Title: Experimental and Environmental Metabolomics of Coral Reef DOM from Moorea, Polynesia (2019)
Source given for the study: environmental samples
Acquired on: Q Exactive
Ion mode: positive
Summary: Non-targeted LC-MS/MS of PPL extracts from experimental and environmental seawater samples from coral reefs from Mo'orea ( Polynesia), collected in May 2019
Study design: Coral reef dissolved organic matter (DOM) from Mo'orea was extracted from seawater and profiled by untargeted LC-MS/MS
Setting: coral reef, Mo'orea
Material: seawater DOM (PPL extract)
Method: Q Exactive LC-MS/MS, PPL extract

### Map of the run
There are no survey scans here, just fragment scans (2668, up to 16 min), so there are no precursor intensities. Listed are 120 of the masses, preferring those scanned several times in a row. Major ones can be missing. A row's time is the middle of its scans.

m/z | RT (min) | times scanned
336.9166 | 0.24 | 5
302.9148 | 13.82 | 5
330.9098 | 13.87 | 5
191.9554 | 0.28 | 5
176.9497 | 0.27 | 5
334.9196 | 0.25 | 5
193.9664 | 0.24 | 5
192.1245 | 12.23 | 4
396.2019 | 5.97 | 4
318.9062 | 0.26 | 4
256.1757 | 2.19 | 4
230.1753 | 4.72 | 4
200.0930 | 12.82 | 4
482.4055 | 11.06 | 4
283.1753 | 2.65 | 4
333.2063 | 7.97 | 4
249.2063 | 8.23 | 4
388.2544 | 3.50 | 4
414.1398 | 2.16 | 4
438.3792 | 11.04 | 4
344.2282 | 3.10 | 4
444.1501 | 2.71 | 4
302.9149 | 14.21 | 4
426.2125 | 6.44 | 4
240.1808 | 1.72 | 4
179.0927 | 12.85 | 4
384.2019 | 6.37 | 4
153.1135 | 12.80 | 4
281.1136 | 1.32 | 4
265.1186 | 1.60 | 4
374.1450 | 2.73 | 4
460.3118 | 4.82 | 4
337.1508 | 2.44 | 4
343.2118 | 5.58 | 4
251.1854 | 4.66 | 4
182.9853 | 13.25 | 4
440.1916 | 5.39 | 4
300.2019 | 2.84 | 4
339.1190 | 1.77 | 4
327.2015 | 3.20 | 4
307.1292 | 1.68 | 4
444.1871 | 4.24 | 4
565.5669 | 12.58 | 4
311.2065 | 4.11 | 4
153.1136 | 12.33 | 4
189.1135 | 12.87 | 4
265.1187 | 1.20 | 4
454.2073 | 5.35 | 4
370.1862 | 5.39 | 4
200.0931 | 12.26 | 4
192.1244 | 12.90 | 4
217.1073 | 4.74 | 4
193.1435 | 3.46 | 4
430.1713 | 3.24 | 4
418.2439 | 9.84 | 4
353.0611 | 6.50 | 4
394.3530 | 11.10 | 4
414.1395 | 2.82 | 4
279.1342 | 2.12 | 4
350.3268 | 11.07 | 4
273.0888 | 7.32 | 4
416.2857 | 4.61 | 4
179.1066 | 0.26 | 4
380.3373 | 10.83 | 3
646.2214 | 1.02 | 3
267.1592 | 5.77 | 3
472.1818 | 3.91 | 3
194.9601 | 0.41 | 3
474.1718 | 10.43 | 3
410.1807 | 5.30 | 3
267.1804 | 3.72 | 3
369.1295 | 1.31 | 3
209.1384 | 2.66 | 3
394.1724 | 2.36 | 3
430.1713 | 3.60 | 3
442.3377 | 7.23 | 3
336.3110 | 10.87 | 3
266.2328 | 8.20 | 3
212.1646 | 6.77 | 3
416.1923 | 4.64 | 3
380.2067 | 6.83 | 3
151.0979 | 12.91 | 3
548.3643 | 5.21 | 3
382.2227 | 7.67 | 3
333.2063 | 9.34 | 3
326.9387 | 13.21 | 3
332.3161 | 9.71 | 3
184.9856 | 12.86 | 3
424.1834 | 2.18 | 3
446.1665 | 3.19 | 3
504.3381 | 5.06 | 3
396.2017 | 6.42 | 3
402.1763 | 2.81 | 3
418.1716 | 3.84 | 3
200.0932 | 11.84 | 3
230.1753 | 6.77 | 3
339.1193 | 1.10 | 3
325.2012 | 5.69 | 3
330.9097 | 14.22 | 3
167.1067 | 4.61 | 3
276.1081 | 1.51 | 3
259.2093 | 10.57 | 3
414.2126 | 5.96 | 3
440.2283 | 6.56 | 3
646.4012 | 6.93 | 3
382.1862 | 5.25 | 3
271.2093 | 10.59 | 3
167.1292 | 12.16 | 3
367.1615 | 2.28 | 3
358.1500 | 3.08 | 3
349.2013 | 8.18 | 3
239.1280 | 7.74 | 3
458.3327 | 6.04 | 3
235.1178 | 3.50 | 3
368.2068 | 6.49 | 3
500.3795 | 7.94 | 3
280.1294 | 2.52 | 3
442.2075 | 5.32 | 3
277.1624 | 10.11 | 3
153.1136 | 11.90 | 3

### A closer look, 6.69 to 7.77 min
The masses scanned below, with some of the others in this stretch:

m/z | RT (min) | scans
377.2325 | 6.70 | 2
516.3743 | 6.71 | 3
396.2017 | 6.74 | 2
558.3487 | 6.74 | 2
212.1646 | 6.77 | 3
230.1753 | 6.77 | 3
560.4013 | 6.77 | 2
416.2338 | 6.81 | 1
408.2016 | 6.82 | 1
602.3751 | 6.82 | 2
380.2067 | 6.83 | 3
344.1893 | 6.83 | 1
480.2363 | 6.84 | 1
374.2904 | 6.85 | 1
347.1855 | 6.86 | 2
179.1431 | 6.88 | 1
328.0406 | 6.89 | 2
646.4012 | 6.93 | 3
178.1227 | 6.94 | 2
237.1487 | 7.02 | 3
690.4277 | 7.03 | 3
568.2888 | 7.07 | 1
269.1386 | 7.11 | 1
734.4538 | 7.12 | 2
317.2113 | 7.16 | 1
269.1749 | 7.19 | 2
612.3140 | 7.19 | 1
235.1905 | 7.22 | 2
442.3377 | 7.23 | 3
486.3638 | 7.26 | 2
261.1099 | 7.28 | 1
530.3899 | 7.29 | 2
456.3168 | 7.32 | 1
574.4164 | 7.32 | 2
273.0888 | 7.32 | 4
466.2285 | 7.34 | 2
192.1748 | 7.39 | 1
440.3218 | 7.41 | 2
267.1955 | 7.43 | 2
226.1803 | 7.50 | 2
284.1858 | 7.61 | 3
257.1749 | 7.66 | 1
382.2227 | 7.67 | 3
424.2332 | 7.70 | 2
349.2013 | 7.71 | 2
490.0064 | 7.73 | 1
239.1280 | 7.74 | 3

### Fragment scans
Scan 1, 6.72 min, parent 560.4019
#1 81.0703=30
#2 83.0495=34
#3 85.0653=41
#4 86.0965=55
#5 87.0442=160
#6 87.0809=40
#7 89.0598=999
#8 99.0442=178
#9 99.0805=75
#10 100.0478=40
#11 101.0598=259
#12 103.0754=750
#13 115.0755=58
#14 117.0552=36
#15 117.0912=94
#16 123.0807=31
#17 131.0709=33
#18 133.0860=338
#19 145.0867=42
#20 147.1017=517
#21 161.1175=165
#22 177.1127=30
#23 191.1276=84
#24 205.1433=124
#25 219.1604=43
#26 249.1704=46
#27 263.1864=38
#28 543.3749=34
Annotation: C26H58NO11+; most likely C26H54O11 as [M+NH4]+. No structure assigned. Class: Organooxygen compounds. This scan alone may not settle the call.
Peaks:
  85.0653 C5H9O+
  87.0442 C4H7O2+
  89.0598 C4H9O2+
  99.0442 C5H7O2+
  99.0805 C6H11O+
  101.0598 C5H9O2+
  103.0754 C5H11O2+
  115.0755 C6H11O2+
  117.0912 C6H13O2+
  133.0860 C6H13O3+
  145.0867 C7H13O3+
  147.1017 C7H15O3+
  161.1175 C8H17O3+
  191.1276 C9H19O4+
  205.1433 C10H21O4+
  249.1704 C12H25O5+
Possible structures for C26H54O11 [M+NH4]+ (probability):
  0.15 CC(CO)OCC(C)OCC(C)OCC(C)OCC(C)OCC(C)OCCOCCOCCOCCO (in silico)
  0.85 something else

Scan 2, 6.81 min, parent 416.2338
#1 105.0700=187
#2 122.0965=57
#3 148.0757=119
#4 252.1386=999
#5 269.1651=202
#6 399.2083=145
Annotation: C26H30N3O2+; most likely C26H29N3O2 as [M+H]+. No structure assigned. Class: Benzene and substituted derivatives.
Peaks:
  105.0700 C8H9+
  122.0965 C8H12N+
  148.0757 C9H10NO+
  252.1386 C17H18NO+
  269.1651 C17H21N2O+
  399.2083 C26H27N2O2+ (loss of NH3)
Possible structures for C26H29N3O2 [M+H]+ (probability):
  0.46 Molleurea A, O=C(NCCc1ccccc1)NCCc1ccccc1C(=O)NCCc1ccccc1
  0.03 NCCc1ccccc1C(=O)NCCc1ccccc1C(=O)NCCc1ccccc1 (in silico)
  0.03 NCc1ccccc1CC(=O)NCCc1ccccc1C(=O)NCCc1ccccc1 (in silico)
  0.48 something else

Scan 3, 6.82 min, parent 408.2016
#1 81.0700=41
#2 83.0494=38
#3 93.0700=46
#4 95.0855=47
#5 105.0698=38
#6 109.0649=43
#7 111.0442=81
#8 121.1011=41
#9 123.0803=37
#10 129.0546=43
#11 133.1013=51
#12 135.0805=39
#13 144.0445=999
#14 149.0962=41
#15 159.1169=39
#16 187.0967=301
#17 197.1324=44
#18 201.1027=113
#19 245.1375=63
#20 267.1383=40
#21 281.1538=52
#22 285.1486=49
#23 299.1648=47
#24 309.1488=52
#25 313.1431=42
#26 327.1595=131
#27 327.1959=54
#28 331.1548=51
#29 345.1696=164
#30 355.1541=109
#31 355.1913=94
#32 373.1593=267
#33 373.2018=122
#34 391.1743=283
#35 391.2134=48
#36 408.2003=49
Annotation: The ion is C21H30NO7+.
Peaks:
  81.0700 C6H9+
  93.0700 C7H9+
  95.0855 C7H11+
  109.0649 C7H9O+
  111.0442 C6H7O2+
  121.1011 C9H13+
  129.0546 C6H9O3+
  133.1013 C10H13+
  149.0962 C10H13O+
  187.0967 C9H15O4+
  197.1324 C15H17+
  281.1538 C19H21O2+
  285.1486 C18H21O3+
  299.1648 C19H23O3+
  309.1488 C20H21O3+
  313.1431 C19H21O4+
  327.1595 C20H23O4+
  331.1548 C19H23O5+ (loss of C2H7NO2)
  345.1696 C20H25O5+ (loss of CH5NO2)
  355.1541 C21H23O5+ (loss of 2 H2O + NH3)
  391.1743 C21H27O7+ (loss of NH3)
  408.2003 C21H30NO7+ precursor

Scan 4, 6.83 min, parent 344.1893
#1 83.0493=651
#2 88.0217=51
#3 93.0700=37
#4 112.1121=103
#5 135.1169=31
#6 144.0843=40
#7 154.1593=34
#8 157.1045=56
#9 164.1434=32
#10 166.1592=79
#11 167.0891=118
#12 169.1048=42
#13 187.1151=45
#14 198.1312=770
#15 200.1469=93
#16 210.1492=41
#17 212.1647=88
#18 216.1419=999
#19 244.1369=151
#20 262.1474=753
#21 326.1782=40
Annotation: C17H30NO4S+; most likely C17H29NO4S as [M+H]+. No structure assigned.
Peaks:
  83.0493 C5H7O+
  88.0217 C3H6NS+
  112.1121 C7H14N+
  144.0843 C7H14NS+
  157.1045 C9H17S+
  166.1592 C11H20N+
  167.0891 C10H15S+
  169.1048 C10H17S+
  187.1151 C10H19OS+
  198.1312 C11H20NS+
  200.1469 C11H22NS+
  210.1492 C12H20NO2+
  212.1647 C12H22NO2+
  216.1419 C11H22NOS+
  244.1369 C12H22NO2S+
  262.1474 C12H24NO3S+ (loss of C5H6O)
  326.1782 C17H28NO3S+ (loss of H2O)

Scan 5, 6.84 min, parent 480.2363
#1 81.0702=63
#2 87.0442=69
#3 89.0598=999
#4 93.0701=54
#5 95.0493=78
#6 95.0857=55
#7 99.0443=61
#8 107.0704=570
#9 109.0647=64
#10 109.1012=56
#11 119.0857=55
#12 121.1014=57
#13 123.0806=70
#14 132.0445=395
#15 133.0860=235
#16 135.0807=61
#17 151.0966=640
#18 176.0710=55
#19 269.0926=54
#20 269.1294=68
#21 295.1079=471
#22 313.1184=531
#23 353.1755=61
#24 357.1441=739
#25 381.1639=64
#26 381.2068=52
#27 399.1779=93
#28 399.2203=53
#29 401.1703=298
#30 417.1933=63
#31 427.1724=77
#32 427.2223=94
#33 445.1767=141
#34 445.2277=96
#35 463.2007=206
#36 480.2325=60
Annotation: Small ions: 151.0966 C6H15O4+, 135.0807 C9H11O+, 133.0860 C6H13O3+, 123.0806 C8H11O+, 121.1014 C9H13+, 119.0857 C9H11+, 109.1012 C8H13+, 109.0647 C7H9O+, 107.0704 C4H11O3+, 99.0443 C5H7O2+, 95.0857 C7H11+, 95.0493 C6H7O+, 93.0701 C7H9+, 89.0598 C4H9O2+, 87.0442 C4H7O2+, 81.0702 C6H9+. Possible markers: 133.0860 (polyethylene glycol unit), 89.0598 (polyethylene glycol unit).

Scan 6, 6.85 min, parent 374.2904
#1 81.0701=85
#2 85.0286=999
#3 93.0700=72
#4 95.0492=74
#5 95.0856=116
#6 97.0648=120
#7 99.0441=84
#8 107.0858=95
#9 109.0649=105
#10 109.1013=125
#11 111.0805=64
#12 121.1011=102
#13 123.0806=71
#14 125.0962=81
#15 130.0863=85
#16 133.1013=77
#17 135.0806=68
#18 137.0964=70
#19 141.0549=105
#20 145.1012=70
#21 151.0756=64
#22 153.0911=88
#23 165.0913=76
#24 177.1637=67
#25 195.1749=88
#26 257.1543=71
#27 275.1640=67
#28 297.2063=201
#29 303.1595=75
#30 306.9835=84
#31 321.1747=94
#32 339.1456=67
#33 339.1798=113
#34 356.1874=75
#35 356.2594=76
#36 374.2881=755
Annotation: Formula candidates: C20H40NO5+ 0.61. Under C20H40NO5+: fragment formulas: 297.2063 C17H29O4+, 195.1749 C13H23O+, 177.1637 C13H21+, 165.0913 C10H13O2+, 153.0911 C9H13O2+, 151.0756 C9H11O2+, 145.1012 C11H13+, 141.0549 C7H9O3+, 137.0964 C9H13O+, 135.0806 C9H11O+, 133.1013 C10H13+, 125.0962 C8H13O+, 123.0806 C8H11O+, 121.1011 C9H13+, 111.0805 C7H11O+, 109.1013 C8H13+, 109.0649 C7H9O+, 107.0858 C8H11+, 99.0441 C5H7O2+, 97.0648 C6H9O+, 95.0856 C7H11+, 95.0492 C6H7O+, 93.0700 C7H9+, 85.0286 C4H5O2+, 81.0701 C6H9+.

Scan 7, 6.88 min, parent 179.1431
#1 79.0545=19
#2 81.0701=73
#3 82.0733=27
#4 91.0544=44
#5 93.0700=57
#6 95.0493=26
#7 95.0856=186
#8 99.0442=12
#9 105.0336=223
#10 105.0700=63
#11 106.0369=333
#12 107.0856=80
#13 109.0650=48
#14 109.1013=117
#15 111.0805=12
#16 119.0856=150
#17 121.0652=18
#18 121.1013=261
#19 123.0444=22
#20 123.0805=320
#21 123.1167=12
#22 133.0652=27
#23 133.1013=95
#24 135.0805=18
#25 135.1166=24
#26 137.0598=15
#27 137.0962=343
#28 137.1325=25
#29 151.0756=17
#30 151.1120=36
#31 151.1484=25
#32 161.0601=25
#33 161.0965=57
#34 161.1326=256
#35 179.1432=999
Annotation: The ion is C12H19O+.
Peaks:
  79.0545 C6H7+
  81.0701 C6H9+ (loss of C6H10O)
  91.0544 C7H7+ (loss of C5H12O)
  93.0700 C7H9+ (loss of C5H10O)
  95.0493 C6H7O+ (loss of C6H12)
  95.0856 C7H11+ (loss of C5H8O)
  105.0700 C8H9+ (loss of C4H10O)
  107.0856 C8H11+ (loss of C4H8O)
  109.0650 C7H9O+ (loss of C5H10)
  109.1013 C8H13+ (loss of C4H6O)
  119.0856 C9H11+ (loss of C3H8O)
  121.0652 C8H9O+ (loss of C4H10)
  121.1013 C9H13+ (loss of C3H6O)
  123.0805 C8H11O+ (loss of C4H8)
  133.1013 C10H13+ (loss of C2H6O)
  135.0805 C9H11O+ (loss of C3H8)
  135.1166 C10H15+ (loss of C2H4O)
  137.0962 C9H13O+ (loss of C3H6)
  137.1325 C10H17+ (loss of C2H2O)
  151.1120 C10H15O+ (loss of C2H4)
  151.1484 C11H19+ (loss of CO)
  161.1326 C12H17+ (loss of H2O)
  179.1432 C12H19O+ precursor

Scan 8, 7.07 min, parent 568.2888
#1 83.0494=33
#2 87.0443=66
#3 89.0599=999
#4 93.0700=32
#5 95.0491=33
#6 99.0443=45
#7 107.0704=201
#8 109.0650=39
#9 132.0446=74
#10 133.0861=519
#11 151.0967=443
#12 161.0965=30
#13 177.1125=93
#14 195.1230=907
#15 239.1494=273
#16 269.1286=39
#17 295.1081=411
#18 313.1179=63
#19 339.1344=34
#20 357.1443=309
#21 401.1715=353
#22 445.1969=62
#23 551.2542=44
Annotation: Small ions: 151.0967 C6H15O4+, 133.0861 C6H13O3+, 107.0704 C4H11O3+, 89.0599 C4H9O2+, 87.0443 C4H7O2+. Possible markers: 133.0861 (polyethylene glycol unit), 89.0599 (polyethylene glycol unit).

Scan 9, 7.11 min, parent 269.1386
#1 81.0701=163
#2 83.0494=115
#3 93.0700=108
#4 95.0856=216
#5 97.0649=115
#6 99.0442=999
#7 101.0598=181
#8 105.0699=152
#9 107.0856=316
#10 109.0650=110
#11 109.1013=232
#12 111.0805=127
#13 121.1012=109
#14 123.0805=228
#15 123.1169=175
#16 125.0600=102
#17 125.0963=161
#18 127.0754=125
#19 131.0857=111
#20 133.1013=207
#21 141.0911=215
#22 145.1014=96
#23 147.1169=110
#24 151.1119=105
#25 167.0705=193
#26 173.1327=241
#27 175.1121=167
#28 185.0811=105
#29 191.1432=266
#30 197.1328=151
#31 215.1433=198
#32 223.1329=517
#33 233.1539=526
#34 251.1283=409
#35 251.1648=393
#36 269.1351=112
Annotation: The ion is C14H21O5+.
Peaks:
  81.0701 C6H9+
  83.0494 C5H7O+
  93.0700 C7H9+
  95.0856 C7H11+
  97.0649 C6H9O+
  99.0442 C5H7O2+
  101.0598 C5H9O2+
  105.0699 C8H9+
  107.0856 C8H11+
  109.0650 C7H9O+
  109.1013 C8H13+
  111.0805 C7H11O+
  121.1012 C9H13+
  123.0805 C8H11O+
  123.1169 C9H15+
  125.0600 C7H9O2+
  125.0963 C8H13O+
  127.0754 C7H11O2+
  131.0857 C10H11+
  133.1013 C10H13+
  141.0911 C8H13O2+
  145.1014 C11H13+
  147.1169 C11H15+
  151.1119 C10H15O+
  167.0705 C9H11O3+
  173.1327 C13H17+ (loss of CH4O5)
  175.1121 C12H15O+ (loss of C2H6O4)
  185.0811 C9H13O4+ (loss of C5H8O)
  191.1432 C13H19O+ (loss of CH2O4)
  223.1329 C13H19O3+ (loss of CH2O2)
  251.1283 C14H19O4+ (loss of H2O)

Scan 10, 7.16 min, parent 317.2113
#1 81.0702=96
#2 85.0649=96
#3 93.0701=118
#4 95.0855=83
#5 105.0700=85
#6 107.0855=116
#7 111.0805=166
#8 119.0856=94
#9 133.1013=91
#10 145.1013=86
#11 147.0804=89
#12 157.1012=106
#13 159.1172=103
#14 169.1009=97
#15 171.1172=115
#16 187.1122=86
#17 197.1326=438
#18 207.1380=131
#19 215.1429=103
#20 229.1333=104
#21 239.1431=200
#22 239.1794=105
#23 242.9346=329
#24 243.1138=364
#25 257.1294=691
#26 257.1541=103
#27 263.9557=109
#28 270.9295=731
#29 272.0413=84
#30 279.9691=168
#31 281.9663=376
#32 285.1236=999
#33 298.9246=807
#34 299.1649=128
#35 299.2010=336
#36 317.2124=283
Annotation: The ion is C20H29O3+. This scan alone may not settle the call. Much of the strong signal is not assigned to this ion.

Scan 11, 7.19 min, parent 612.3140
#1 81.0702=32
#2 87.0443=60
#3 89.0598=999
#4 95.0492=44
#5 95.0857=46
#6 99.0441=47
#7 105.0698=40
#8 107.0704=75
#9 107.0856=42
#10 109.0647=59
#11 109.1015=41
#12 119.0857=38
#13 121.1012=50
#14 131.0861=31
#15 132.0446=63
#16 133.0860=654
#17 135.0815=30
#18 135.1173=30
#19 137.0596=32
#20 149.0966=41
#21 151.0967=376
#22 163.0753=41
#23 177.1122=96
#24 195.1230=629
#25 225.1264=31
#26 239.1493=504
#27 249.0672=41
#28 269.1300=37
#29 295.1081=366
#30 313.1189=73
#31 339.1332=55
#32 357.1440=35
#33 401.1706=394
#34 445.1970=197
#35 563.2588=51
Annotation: Small ions: 151.0967 C6H15O4+, 133.0860 C6H13O3+, 121.1012 C9H13+, 109.0647 C7H9O+, 107.0704 C4H11O3+, 89.0598 C4H9O2+, 87.0443 C4H7O2+. Possible markers: 133.0860 (polyethylene glycol unit), 89.0598 (polyethylene glycol unit).

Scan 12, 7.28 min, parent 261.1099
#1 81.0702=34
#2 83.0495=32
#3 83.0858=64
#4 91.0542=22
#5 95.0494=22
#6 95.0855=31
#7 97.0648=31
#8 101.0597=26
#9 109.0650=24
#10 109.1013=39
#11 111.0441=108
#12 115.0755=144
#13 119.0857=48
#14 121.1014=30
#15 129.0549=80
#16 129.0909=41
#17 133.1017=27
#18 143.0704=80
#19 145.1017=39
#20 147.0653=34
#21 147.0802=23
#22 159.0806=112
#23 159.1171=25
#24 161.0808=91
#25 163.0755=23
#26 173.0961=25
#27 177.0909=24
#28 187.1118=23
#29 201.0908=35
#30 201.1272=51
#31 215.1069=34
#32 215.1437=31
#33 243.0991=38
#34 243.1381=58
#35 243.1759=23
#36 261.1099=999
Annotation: C13H18NaO4+; most likely C13H18O4 as [M+Na]+. No structure assigned.
Peaks:
  81.0702 C6H9+
  83.0495 C5H7O+
  83.0858 C6H11+
  91.0542 C7H7+
  95.0494 C6H7O+
  95.0855 C7H11+
  97.0648 C6H9O+
  101.0597 C5H9O2+
  109.0650 C7H9O+
  109.1013 C8H13+
  111.0441 C6H7O2+
  115.0755 C6H11O2+
  119.0857 C9H11+
  121.1014 C9H13+
  129.0549 C6H9O3+
  129.0909 C7H13O2+
  133.1017 C10H13+
  143.0704 C7H11O3+
  145.1017 C11H13+
  147.0653 C6H11O4+
  147.0802 C10H11O+
  159.0806 C11H11O+
  159.1171 C12H15+
  161.0808 C7H13O4+
  163.0755 C10H11O2+ (loss of C3H7NaO2)
  173.0961 C12H13O+
  177.0909 C11H13O2+ (loss of C2H5NaO2)
  187.1118 C13H15O+
  201.0908 C13H13O2+
  243.0991 C13H16NaO3+ (loss of H2O)
  261.1099 C13H18NaO4+ precursor

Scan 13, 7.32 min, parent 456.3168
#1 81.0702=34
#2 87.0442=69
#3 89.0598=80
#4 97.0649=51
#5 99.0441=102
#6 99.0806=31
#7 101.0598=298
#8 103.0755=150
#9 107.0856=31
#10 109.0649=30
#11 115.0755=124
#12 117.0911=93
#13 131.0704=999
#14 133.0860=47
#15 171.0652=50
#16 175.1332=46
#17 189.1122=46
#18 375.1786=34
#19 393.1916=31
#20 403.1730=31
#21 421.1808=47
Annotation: C21H46NO9+; most likely C21H42O9 as [M+NH4]+. No structure assigned. This scan alone may not settle the call.
Peaks:
  87.0442 C4H7O2+
  89.0598 C4H9O2+
  97.0649 C6H9O+
  99.0441 C5H7O2+
  101.0598 C5H9O2+
  103.0755 C5H11O2+
  115.0755 C6H11O2+
  117.0911 C6H13O2+
  131.0704 C6H11O3+
  133.0860 C6H13O3+
  171.0652 C8H11O4+
  175.1332 C9H19O3+
  189.1122 C9H17O4+
Possible structures for C21H42O9 [M+NH4]+ (probability):
  0.14 CC(O)COC(C)COC(C)COC(C)COC(C)COC(C)COC(C)C(=O)O (in silico)
  0.03 CC(O)COC(C)COC(C)COC(C)COC(C)COC(C)COCCC(=O)O
  0.83 something else

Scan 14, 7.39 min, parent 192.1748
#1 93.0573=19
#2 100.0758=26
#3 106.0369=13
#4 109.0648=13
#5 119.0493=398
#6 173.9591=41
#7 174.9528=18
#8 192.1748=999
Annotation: Best ion formula, uncertain: C13H22N+.

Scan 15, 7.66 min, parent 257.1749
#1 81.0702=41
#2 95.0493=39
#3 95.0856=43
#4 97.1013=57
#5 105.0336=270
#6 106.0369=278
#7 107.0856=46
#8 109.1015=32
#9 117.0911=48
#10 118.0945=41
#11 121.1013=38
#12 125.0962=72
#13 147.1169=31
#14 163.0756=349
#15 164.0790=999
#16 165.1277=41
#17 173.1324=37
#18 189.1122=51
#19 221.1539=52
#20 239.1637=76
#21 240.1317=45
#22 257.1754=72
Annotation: Best ion formula, uncertain: C14H25O4+. This scan alone may not settle the call. Much of the strong signal is not assigned to this ion.

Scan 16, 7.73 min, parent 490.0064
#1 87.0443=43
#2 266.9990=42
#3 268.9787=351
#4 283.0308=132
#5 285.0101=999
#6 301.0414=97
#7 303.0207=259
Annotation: Likely siloxane background ion.

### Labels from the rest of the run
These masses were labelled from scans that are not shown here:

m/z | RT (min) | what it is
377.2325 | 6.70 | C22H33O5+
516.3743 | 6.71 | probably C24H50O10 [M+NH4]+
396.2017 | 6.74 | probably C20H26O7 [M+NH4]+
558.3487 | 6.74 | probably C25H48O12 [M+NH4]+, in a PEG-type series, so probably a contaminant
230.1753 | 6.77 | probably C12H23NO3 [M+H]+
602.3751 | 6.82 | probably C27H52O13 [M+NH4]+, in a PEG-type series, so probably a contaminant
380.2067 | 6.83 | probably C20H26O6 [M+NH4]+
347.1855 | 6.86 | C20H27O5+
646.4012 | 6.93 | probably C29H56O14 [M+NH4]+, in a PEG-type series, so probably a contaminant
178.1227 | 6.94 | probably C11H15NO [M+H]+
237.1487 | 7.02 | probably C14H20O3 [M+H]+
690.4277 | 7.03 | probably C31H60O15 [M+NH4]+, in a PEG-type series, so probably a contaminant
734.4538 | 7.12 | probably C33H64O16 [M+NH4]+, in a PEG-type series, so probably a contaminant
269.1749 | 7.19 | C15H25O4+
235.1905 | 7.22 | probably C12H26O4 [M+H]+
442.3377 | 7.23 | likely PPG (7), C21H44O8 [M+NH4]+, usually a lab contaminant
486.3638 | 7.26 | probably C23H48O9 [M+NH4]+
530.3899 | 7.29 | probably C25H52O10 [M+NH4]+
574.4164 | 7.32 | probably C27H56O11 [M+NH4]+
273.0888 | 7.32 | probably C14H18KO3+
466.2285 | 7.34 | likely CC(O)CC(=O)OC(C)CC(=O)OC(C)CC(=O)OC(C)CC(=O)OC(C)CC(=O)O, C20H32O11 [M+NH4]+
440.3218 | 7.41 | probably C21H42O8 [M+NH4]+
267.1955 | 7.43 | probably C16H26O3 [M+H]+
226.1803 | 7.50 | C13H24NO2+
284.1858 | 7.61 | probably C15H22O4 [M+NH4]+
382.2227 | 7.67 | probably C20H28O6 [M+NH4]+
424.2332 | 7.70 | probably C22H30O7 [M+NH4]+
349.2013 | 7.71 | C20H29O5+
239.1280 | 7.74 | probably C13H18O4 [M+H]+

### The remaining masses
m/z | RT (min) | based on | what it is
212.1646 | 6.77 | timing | probably [M+H-H2O]+ of the molecule that gives 230.1753 (C12H23NO3)
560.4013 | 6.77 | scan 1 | probably C26H54O11 [M+NH4]+
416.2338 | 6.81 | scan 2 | probably C26H29N3O2 [M+H]+
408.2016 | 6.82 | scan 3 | C21H30NO7+
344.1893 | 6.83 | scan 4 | probably C17H29NO4S [M+H]+
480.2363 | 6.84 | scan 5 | unknown
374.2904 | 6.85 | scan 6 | unknown
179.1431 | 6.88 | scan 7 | C12H19O+
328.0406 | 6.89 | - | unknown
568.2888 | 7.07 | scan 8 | unknown
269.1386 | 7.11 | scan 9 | C14H21O5+
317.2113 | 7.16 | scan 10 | probably C20H29O3+ (the spectrum may be mixed)
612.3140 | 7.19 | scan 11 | unknown
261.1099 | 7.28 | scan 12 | probably C13H18O4 [M+Na]+
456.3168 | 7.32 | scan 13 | probably C21H42O9 [M+NH4]+
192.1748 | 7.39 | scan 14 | tentatively C13H22N+
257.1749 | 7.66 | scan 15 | tentatively C14H25O4+ (the spectrum may be mixed)
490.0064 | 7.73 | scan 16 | probably a siloxane background ion

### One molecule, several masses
- At 6.77 min, 2 masses probably come from one molecule, C12H23NO3: 230.1753 [M+H]+ and 212.1646 [M+H-H2O]+.